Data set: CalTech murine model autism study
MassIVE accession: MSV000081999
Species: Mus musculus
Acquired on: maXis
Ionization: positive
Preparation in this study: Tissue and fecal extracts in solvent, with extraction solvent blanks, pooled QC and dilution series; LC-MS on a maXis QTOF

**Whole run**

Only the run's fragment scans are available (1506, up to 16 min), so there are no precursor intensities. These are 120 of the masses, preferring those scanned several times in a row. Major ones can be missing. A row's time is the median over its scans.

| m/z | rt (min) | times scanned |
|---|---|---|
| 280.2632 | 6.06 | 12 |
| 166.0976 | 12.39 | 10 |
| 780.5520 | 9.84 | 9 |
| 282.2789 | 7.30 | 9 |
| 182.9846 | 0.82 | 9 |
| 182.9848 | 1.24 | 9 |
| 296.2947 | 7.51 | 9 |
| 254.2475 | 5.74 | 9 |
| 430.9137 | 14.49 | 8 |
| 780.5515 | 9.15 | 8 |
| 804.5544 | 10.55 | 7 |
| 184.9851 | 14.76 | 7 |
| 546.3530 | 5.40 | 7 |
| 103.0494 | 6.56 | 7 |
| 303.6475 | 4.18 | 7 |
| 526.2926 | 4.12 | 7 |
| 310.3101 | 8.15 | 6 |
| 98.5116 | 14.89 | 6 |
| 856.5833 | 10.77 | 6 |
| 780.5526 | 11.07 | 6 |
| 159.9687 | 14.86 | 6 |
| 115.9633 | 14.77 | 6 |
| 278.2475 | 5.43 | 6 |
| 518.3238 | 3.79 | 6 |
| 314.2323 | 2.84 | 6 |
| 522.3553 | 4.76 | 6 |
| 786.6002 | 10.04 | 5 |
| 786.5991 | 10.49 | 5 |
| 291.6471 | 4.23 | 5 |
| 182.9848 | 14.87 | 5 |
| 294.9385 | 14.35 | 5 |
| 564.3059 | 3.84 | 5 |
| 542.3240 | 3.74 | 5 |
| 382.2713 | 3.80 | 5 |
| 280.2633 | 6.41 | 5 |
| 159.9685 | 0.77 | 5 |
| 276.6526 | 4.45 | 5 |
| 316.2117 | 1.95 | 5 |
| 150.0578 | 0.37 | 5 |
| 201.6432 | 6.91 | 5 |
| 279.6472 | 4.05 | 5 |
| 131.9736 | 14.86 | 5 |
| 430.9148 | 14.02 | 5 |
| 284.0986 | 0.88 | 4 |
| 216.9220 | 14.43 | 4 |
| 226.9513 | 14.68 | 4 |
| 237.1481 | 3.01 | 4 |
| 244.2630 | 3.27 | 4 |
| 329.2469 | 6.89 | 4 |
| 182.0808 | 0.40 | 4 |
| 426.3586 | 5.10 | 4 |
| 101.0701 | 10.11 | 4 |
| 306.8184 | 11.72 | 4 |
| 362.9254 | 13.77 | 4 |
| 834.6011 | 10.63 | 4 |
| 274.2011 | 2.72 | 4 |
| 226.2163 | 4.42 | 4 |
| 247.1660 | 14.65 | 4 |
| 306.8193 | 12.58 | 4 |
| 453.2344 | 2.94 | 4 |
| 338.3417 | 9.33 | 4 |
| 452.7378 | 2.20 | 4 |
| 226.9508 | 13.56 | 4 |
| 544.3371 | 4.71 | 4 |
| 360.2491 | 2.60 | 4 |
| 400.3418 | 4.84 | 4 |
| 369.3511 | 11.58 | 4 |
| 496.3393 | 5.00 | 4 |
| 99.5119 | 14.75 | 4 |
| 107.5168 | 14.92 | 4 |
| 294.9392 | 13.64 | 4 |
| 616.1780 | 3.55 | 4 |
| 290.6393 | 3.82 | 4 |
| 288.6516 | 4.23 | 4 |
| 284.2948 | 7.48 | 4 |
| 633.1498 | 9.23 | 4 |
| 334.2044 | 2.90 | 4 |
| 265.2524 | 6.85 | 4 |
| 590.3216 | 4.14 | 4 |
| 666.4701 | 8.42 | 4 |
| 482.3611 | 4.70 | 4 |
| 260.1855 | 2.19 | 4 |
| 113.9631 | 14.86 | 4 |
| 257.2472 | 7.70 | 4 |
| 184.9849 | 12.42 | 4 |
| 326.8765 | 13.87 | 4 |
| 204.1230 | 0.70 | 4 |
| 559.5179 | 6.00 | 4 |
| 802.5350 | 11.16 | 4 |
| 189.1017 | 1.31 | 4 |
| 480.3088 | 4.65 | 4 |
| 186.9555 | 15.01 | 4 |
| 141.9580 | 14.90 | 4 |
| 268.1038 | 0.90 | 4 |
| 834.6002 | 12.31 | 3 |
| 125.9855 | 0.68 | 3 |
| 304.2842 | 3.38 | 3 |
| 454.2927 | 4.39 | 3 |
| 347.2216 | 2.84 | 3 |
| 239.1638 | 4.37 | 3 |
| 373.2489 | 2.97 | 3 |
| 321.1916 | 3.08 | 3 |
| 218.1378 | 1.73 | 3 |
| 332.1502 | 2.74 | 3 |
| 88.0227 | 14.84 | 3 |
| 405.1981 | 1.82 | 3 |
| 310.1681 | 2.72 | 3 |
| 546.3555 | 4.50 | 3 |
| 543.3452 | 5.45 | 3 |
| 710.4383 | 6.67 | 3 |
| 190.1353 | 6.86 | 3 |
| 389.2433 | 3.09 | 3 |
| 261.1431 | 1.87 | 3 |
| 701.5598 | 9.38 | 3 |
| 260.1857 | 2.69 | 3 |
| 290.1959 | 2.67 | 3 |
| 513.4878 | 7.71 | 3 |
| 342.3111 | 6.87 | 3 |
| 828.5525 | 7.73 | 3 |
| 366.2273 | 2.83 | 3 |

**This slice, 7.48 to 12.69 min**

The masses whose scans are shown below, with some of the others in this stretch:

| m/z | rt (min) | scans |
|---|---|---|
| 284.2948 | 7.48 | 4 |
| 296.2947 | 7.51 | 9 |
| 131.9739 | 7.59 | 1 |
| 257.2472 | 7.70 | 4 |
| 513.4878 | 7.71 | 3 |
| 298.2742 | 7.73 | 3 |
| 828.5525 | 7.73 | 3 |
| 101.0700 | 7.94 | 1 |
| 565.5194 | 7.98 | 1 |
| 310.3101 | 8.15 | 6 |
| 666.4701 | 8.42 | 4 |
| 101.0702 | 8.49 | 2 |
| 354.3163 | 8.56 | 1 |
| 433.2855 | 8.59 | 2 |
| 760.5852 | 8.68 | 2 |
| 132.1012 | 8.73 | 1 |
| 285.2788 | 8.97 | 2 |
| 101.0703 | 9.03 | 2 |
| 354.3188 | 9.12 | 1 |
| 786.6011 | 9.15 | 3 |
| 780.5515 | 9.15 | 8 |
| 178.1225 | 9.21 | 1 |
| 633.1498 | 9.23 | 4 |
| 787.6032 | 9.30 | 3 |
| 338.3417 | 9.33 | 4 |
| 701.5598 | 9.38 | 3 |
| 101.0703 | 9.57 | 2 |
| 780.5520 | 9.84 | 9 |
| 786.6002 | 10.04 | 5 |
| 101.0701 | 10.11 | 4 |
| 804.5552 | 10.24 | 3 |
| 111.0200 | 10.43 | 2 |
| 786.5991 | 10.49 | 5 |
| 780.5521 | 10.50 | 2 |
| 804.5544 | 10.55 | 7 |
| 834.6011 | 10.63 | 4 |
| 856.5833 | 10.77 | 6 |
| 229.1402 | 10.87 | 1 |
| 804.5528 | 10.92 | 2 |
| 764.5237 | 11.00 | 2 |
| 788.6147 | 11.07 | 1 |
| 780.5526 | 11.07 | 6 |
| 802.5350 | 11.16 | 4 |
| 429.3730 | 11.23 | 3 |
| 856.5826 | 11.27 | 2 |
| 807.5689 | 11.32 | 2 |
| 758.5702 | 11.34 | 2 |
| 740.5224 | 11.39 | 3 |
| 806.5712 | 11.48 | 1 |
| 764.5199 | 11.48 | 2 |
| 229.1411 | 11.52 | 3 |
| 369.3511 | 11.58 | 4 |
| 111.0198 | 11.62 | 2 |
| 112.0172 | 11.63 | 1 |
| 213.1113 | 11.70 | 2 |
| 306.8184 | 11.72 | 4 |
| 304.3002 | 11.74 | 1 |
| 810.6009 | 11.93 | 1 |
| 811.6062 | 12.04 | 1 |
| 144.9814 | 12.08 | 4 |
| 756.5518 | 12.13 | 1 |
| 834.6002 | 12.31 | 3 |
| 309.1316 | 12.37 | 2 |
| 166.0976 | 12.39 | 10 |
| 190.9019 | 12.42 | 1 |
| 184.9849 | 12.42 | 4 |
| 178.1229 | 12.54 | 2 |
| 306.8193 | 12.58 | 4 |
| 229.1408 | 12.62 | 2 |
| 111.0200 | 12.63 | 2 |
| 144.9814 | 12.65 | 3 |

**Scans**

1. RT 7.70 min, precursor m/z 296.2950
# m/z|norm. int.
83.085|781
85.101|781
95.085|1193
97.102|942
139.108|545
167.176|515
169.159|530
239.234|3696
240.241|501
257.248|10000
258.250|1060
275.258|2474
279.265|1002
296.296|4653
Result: Tentative composition C19H38NO+. A better scan would help confirm this. Much of the strong signal is not assigned to this ion.

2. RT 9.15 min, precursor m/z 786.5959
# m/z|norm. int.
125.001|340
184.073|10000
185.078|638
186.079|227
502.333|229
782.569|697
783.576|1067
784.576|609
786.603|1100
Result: Level 3: PC 36:2 | C44H84NO8P | [M+H]+.
Peak assignments: 184.073 C5H15NO4P+ | 786.603 C44H85NO8P+ (precursor)

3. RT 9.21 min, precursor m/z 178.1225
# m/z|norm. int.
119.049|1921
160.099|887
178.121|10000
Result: Composition C11H16NO+; not identified further. Confidence 0.99.
Peak assignments: 119.049 C8H7O+ | 178.121 C11H16NO+ (precursor)

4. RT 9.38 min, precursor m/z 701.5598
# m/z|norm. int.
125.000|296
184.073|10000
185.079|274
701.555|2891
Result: SM 34:2;O2, C39H77N2O6P, [M+H]+; sphingomyelin by its class-specific fragments.
Peak assignments: 184.073 C5H15NO4P+ | 701.555 C39H78N2O6P+ (precursor)

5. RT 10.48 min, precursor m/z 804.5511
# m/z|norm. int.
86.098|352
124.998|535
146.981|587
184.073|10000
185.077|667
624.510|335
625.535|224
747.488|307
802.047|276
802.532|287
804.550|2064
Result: [M+H]+ of PC 38:7, C46H78NO8P. Confidence 0.91.
Peak assignments: 124.998 C2H6O4P+ | 184.073 C5H15NO4P+ | 804.550 C46H79NO8P+ (precursor)

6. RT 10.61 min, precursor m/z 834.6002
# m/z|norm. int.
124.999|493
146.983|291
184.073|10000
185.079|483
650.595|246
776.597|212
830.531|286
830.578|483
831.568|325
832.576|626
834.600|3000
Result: [M+H]+ of PC 40:6, C48H84NO8P. Confidence 0.94.
Peak assignments: 124.999 C2H6O4P+ | 184.073 C5H15NO4P+ | 834.600 C48H85NO8P+ (precursor)

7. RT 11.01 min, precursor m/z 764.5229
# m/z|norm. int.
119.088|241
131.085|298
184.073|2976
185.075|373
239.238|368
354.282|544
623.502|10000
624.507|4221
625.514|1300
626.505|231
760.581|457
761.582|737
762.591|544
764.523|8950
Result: Composition C43H75NO8P+; not identified further. Confidence 0.99. Class: Glycerophospholipids.
Peak assignments: 184.073 C5H15NO4P+ | 623.502 C41H67O4+ | 625.514 C41H69O4+ | 764.523 C43H75NO8P+ (precursor)

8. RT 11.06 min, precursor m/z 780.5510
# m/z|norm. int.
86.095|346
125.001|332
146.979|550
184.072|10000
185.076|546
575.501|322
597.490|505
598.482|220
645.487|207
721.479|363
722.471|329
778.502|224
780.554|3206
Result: Likely formula C44H78NO8P ([M+H]+, ion C44H79NO8P+). Confidence 0.96. Class: Glycerophospholipids.
Peak assignments: 184.072 C5H15NO4P+ | 780.554 C44H79NO8P+ (precursor)

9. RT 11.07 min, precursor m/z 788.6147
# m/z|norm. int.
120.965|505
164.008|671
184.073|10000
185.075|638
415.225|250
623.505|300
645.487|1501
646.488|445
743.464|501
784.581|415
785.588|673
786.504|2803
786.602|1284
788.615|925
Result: Lipid: PC 36:1 (C44H86NO8P, [M+H]+). Only the total of carbons and double bonds is known.
Peak assignments: 184.073 C5H15NO4P+ | 788.615 C44H87NO8P+ (precursor)

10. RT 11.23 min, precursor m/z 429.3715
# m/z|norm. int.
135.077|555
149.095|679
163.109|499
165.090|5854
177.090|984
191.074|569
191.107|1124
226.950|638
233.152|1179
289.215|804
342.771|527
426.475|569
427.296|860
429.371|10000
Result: Composition C29H49O2+; not identified further. Confidence 0.98.
Peak assignments: 149.095 C10H13O+ | 165.090 C10H13O2+ | 177.090 C11H13O2+ | 233.152 C15H21O2+ | 289.215 C19H29O2+ | 429.371 C29H49O2+ (precursor)

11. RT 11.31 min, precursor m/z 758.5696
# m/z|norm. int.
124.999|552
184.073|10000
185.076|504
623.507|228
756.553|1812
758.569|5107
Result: [M+H]+ of PC 34:2, C42H80NO8P (rule-based lipid annotation). Only the total of carbons and double bonds is known.
Peak assignments: 124.999 C2H6O4P+ | 184.073 C5H15NO4P+ | 758.569 C42H81NO8P+ (precursor)

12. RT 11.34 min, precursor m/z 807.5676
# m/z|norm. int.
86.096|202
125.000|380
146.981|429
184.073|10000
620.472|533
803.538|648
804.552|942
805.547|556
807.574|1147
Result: Probably PC 38:6, C46H80NO8P, as [M+H]+. The selected precursor is its M+1 isotope peak. Confidence 0.70.

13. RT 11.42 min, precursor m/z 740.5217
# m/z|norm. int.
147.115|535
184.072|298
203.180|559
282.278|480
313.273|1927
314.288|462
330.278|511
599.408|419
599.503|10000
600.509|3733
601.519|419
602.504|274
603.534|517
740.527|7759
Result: Fragments are those of a phosphatidylethanolamine. Mass fits PE 36:4, C41H74NO8P, as [M+H]+.
Peak assignments: 147.115 C11H15+ | 282.278 C18H36NO+ | 313.273 C19H37O3+ | 330.278 C22H36NO+ | 599.503 C39H67O4+ | 600.509 C35H71NO4P+ | 601.519 C39H69O4+ | 603.534 C39H71O4+ | 740.527 C41H75NO8P+ (precursor)

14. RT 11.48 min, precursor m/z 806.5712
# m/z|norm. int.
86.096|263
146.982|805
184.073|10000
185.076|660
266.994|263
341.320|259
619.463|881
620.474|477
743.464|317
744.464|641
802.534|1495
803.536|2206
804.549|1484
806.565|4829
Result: Likely formula C46H80NO8P ([M+H]+, ion C46H81NO8P+). Confidence 0.93. Class: Glycerophospholipids.
Peak assignments: 184.073 C5H15NO4P+ | 806.565 C46H81NO8P+ (precursor)

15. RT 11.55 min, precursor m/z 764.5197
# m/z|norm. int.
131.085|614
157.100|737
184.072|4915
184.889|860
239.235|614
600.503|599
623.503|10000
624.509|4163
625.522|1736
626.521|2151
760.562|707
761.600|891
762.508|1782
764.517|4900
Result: Tentative composition C43H75NO8P+. Confidence 0.88. Class: Glycerophospholipids.
Peak assignments: 131.085 C10H11+ | 157.100 C12H13+ | 184.072 C5H15NO4P+ | 239.235 C16H31O+ | 623.503 C41H67O4+ | 764.517 C43H75NO8P+ (precursor)

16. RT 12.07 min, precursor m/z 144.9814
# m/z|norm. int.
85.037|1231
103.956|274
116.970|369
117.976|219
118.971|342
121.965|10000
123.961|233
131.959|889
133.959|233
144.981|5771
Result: Reads as inorganic or metal-containing ion. Confidence 0.80.

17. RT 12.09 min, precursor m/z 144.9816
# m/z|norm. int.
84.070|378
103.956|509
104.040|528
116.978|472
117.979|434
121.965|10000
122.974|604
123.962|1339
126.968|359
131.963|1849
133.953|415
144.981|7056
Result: Reads as inorganic or metal-containing ion. Confidence 0.80.

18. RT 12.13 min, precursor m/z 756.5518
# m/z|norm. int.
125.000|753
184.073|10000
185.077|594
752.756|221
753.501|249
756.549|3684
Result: Fragments are those of a phosphatidylcholine. Mass fits PC 34:3, C42H78NO8P, as [M+H]+. Sum composition; the individual chains are not resolved.
Peak assignments: 125.000 C2H6O4P+ | 184.073 C5H15NO4P+ | 756.549 C42H79NO8P+ (precursor)

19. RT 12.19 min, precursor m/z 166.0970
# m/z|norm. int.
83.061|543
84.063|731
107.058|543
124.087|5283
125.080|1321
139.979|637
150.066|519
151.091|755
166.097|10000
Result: Likely formula C8H11N3O ([M+H]+, ion C8H12N3O+). A better scan would help confirm this. Confidence 0.84.
Peak assignments: 83.061 C4H7N2+ | 124.087 C6H10N3+ | 150.066 C7H8N3O+ | 166.097 C8H12N3O+ (precursor)
Chance of each structure for C8H11N3O [M+H]+: N-(2,5-dimethylpyrimidin-4-yl)acetamide, CC(=O)Nc1nc(C)ncc1C (in silico) (0.08) | CC(=O)Nc1cnc(C)nc1C (in silico) (0.04) | CC(=O)Nc1nc(C)cnc1C (in silico) (0.03) | not listed (0.85)

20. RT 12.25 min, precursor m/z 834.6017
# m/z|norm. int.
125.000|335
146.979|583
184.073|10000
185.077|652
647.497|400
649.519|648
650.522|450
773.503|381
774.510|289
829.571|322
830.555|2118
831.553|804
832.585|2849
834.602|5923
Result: Probably PC 40:6, C48H84NO8P, as [M+H]+. Confidence 0.89.
Peak assignments: 184.073 C5H15NO4P+ | 834.602 C48H85NO8P+ (precursor)

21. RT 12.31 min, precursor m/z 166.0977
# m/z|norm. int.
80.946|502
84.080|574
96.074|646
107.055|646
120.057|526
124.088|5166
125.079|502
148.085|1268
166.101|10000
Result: Low-mass fragments fit 84.080 C5H10N+. Formula candidates: C8H12N3O+ 0.64. Top candidate: [M+H]+ of C8H11N3O. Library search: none.

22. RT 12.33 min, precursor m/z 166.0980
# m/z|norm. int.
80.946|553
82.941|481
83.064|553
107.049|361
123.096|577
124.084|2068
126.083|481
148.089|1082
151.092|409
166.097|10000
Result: Composition C8H12N3O+; not identified further. A better scan would help confirm this.

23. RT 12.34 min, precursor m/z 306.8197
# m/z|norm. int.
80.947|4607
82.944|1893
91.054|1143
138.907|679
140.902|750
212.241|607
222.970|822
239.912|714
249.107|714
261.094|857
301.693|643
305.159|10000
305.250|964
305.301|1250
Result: Reads as inorganic or metal-containing ion. A better scan would help confirm this. Confidence 0.78.

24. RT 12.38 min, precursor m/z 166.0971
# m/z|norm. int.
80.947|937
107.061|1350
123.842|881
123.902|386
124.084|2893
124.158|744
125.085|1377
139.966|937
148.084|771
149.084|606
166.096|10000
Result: Composition C8H12N3O+; not identified further. A better scan would help confirm this.

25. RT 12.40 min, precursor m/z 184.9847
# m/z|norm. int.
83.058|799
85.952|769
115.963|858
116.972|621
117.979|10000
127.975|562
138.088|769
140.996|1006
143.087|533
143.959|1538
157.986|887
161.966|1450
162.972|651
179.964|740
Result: Reads as inorganic or metal-containing ion. Confidence 0.80.

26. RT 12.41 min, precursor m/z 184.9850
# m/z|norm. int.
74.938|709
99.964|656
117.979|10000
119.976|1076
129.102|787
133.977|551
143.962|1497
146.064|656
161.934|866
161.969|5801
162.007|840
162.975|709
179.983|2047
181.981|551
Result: Reads as inorganic or metal-containing ion. Confidence 0.80.

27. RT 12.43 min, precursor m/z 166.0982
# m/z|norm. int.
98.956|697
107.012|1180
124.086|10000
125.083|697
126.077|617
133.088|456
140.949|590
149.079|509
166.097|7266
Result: Likely formula C8H11N3O ([M+H]+, ion C8H12N3O+). A better scan would help confirm this. Confidence 0.79.
Peak assignments: 124.086 C6H10N3+ | 166.097 C8H12N3O+ (precursor)
Chance of each structure for C8H11N3O [M+H]+: N-(2,5-dimethylpyrimidin-4-yl)acetamide, CC(=O)Nc1nc(C)ncc1C (in silico) (0.07) | CC(=O)Nc1cnc(C)nc1C (in silico) (0.03) | CC(=O)Nc1nc(C)cnc1C (in silico) (0.03) | not listed (0.87)

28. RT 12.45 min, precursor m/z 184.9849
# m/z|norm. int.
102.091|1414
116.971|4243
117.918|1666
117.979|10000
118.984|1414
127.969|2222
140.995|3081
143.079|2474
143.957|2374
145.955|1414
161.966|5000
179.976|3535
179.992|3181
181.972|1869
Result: Reads as inorganic or metal-containing ion. Confidence 0.80.

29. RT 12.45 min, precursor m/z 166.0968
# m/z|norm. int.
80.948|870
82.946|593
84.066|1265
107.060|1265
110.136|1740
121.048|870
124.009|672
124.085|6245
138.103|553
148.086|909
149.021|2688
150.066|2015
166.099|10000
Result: Losses from the precursor: H2O to 148.086, C2H2O to 124.085. Low-mass fragments fit 148.086 C8H10N3+, 107.060 C6H7N2+. No formula scored well. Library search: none.

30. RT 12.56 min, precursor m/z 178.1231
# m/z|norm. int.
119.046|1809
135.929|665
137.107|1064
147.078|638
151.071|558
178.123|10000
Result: Composition C11H16NO+; not identified further. A better scan would help confirm this.

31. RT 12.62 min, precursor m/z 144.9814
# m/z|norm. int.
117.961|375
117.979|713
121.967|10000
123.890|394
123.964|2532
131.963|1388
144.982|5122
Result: Reads as inorganic or metal-containing ion. Confidence 0.80.

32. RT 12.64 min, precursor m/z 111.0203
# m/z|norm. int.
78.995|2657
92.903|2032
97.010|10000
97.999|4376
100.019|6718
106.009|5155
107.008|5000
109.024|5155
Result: Composition C2H8O3P+; not identified further. A better scan would help confirm this. Much of the strong signal is not assigned to this ion.

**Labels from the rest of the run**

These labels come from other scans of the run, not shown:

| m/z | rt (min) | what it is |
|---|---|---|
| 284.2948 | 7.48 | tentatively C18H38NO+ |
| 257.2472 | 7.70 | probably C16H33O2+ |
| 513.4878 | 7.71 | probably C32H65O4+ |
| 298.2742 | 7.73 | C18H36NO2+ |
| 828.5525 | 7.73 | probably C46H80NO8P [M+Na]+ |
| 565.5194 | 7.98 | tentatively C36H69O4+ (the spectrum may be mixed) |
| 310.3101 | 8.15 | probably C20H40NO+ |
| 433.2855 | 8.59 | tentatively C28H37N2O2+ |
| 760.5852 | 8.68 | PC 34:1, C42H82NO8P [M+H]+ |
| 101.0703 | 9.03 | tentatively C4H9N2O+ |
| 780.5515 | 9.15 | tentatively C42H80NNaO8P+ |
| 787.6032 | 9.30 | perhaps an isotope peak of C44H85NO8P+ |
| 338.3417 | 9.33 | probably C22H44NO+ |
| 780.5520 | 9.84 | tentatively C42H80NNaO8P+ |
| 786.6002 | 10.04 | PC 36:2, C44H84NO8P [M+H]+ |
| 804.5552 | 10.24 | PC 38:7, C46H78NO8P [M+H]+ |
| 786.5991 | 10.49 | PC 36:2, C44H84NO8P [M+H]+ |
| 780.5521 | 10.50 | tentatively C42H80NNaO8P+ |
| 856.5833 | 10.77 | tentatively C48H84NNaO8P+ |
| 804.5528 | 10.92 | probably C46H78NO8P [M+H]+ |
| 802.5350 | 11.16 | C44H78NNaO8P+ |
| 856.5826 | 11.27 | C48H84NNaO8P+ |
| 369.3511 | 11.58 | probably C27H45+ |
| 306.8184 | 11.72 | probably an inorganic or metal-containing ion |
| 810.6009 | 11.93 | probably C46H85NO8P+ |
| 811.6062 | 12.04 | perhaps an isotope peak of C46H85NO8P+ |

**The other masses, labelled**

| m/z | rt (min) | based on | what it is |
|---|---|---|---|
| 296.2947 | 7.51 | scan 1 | tentatively C19H38NO+ (the spectrum may be mixed) |
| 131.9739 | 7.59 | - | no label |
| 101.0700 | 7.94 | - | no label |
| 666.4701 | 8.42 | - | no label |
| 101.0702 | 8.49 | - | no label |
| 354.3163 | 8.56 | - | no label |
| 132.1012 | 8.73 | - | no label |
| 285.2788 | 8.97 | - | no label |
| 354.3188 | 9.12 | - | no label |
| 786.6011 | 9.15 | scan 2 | PC 36:2, C44H84NO8P [M+H]+ |
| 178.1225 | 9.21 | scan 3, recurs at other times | C11H16NO+ (perhaps background, or a peak's tail) |
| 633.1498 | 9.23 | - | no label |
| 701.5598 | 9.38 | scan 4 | SM 34:2;O2, C39H77N2O6P [M+H]+ |
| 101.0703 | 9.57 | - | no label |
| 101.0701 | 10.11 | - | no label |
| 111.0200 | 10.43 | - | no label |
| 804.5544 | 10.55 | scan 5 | PC 38:7, C46H78NO8P [M+H]+ |
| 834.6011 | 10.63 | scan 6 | PC 40:6, C48H84NO8P [M+H]+ |
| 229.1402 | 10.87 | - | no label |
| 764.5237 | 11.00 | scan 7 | C43H75NO8P+ |
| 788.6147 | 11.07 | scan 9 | PC 36:1, C44H86NO8P [M+H]+ |
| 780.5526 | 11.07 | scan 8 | probably C44H78NO8P [M+H]+ |
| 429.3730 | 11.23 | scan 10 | C29H49O2+ |
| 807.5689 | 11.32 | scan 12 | perhaps an isotope peak of C46H81NO8P+ |
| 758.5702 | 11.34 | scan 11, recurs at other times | PC 34:2, C42H80NO8P [M+H]+ (perhaps background, or a peak's tail) |
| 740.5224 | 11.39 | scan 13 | PE 36:4, C41H74NO8P [M+H]+ |
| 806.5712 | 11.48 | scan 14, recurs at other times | probably C46H80NO8P [M+H]+ (perhaps background, or a peak's tail) |
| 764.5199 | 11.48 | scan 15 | tentatively C43H75NO8P+ |
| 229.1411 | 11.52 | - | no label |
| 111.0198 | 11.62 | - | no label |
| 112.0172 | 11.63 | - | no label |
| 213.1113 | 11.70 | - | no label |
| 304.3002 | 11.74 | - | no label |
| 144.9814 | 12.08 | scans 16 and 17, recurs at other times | probably an inorganic or metal-containing ion (perhaps background, or a peak's tail) |
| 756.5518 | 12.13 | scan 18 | PC 34:3, C42H78NO8P [M+H]+ |
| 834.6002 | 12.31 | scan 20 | likely PC 40:6, C48H84NO8P [M+H]+ |
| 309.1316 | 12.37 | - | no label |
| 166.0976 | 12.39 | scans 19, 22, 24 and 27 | probably C8H11N3O [M+H]+ |
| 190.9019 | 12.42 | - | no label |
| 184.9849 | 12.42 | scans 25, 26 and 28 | probably an inorganic or metal-containing ion |
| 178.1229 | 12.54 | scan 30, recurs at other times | probably C11H16NO+ (perhaps background, or a peak's tail) |
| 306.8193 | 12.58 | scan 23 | probably an inorganic or metal-containing ion |
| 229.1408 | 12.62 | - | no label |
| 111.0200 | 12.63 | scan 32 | probably C2H8O3P+ (the spectrum may be mixed) |
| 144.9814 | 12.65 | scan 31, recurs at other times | probably an inorganic or metal-containing ion (perhaps background, or a peak's tail) |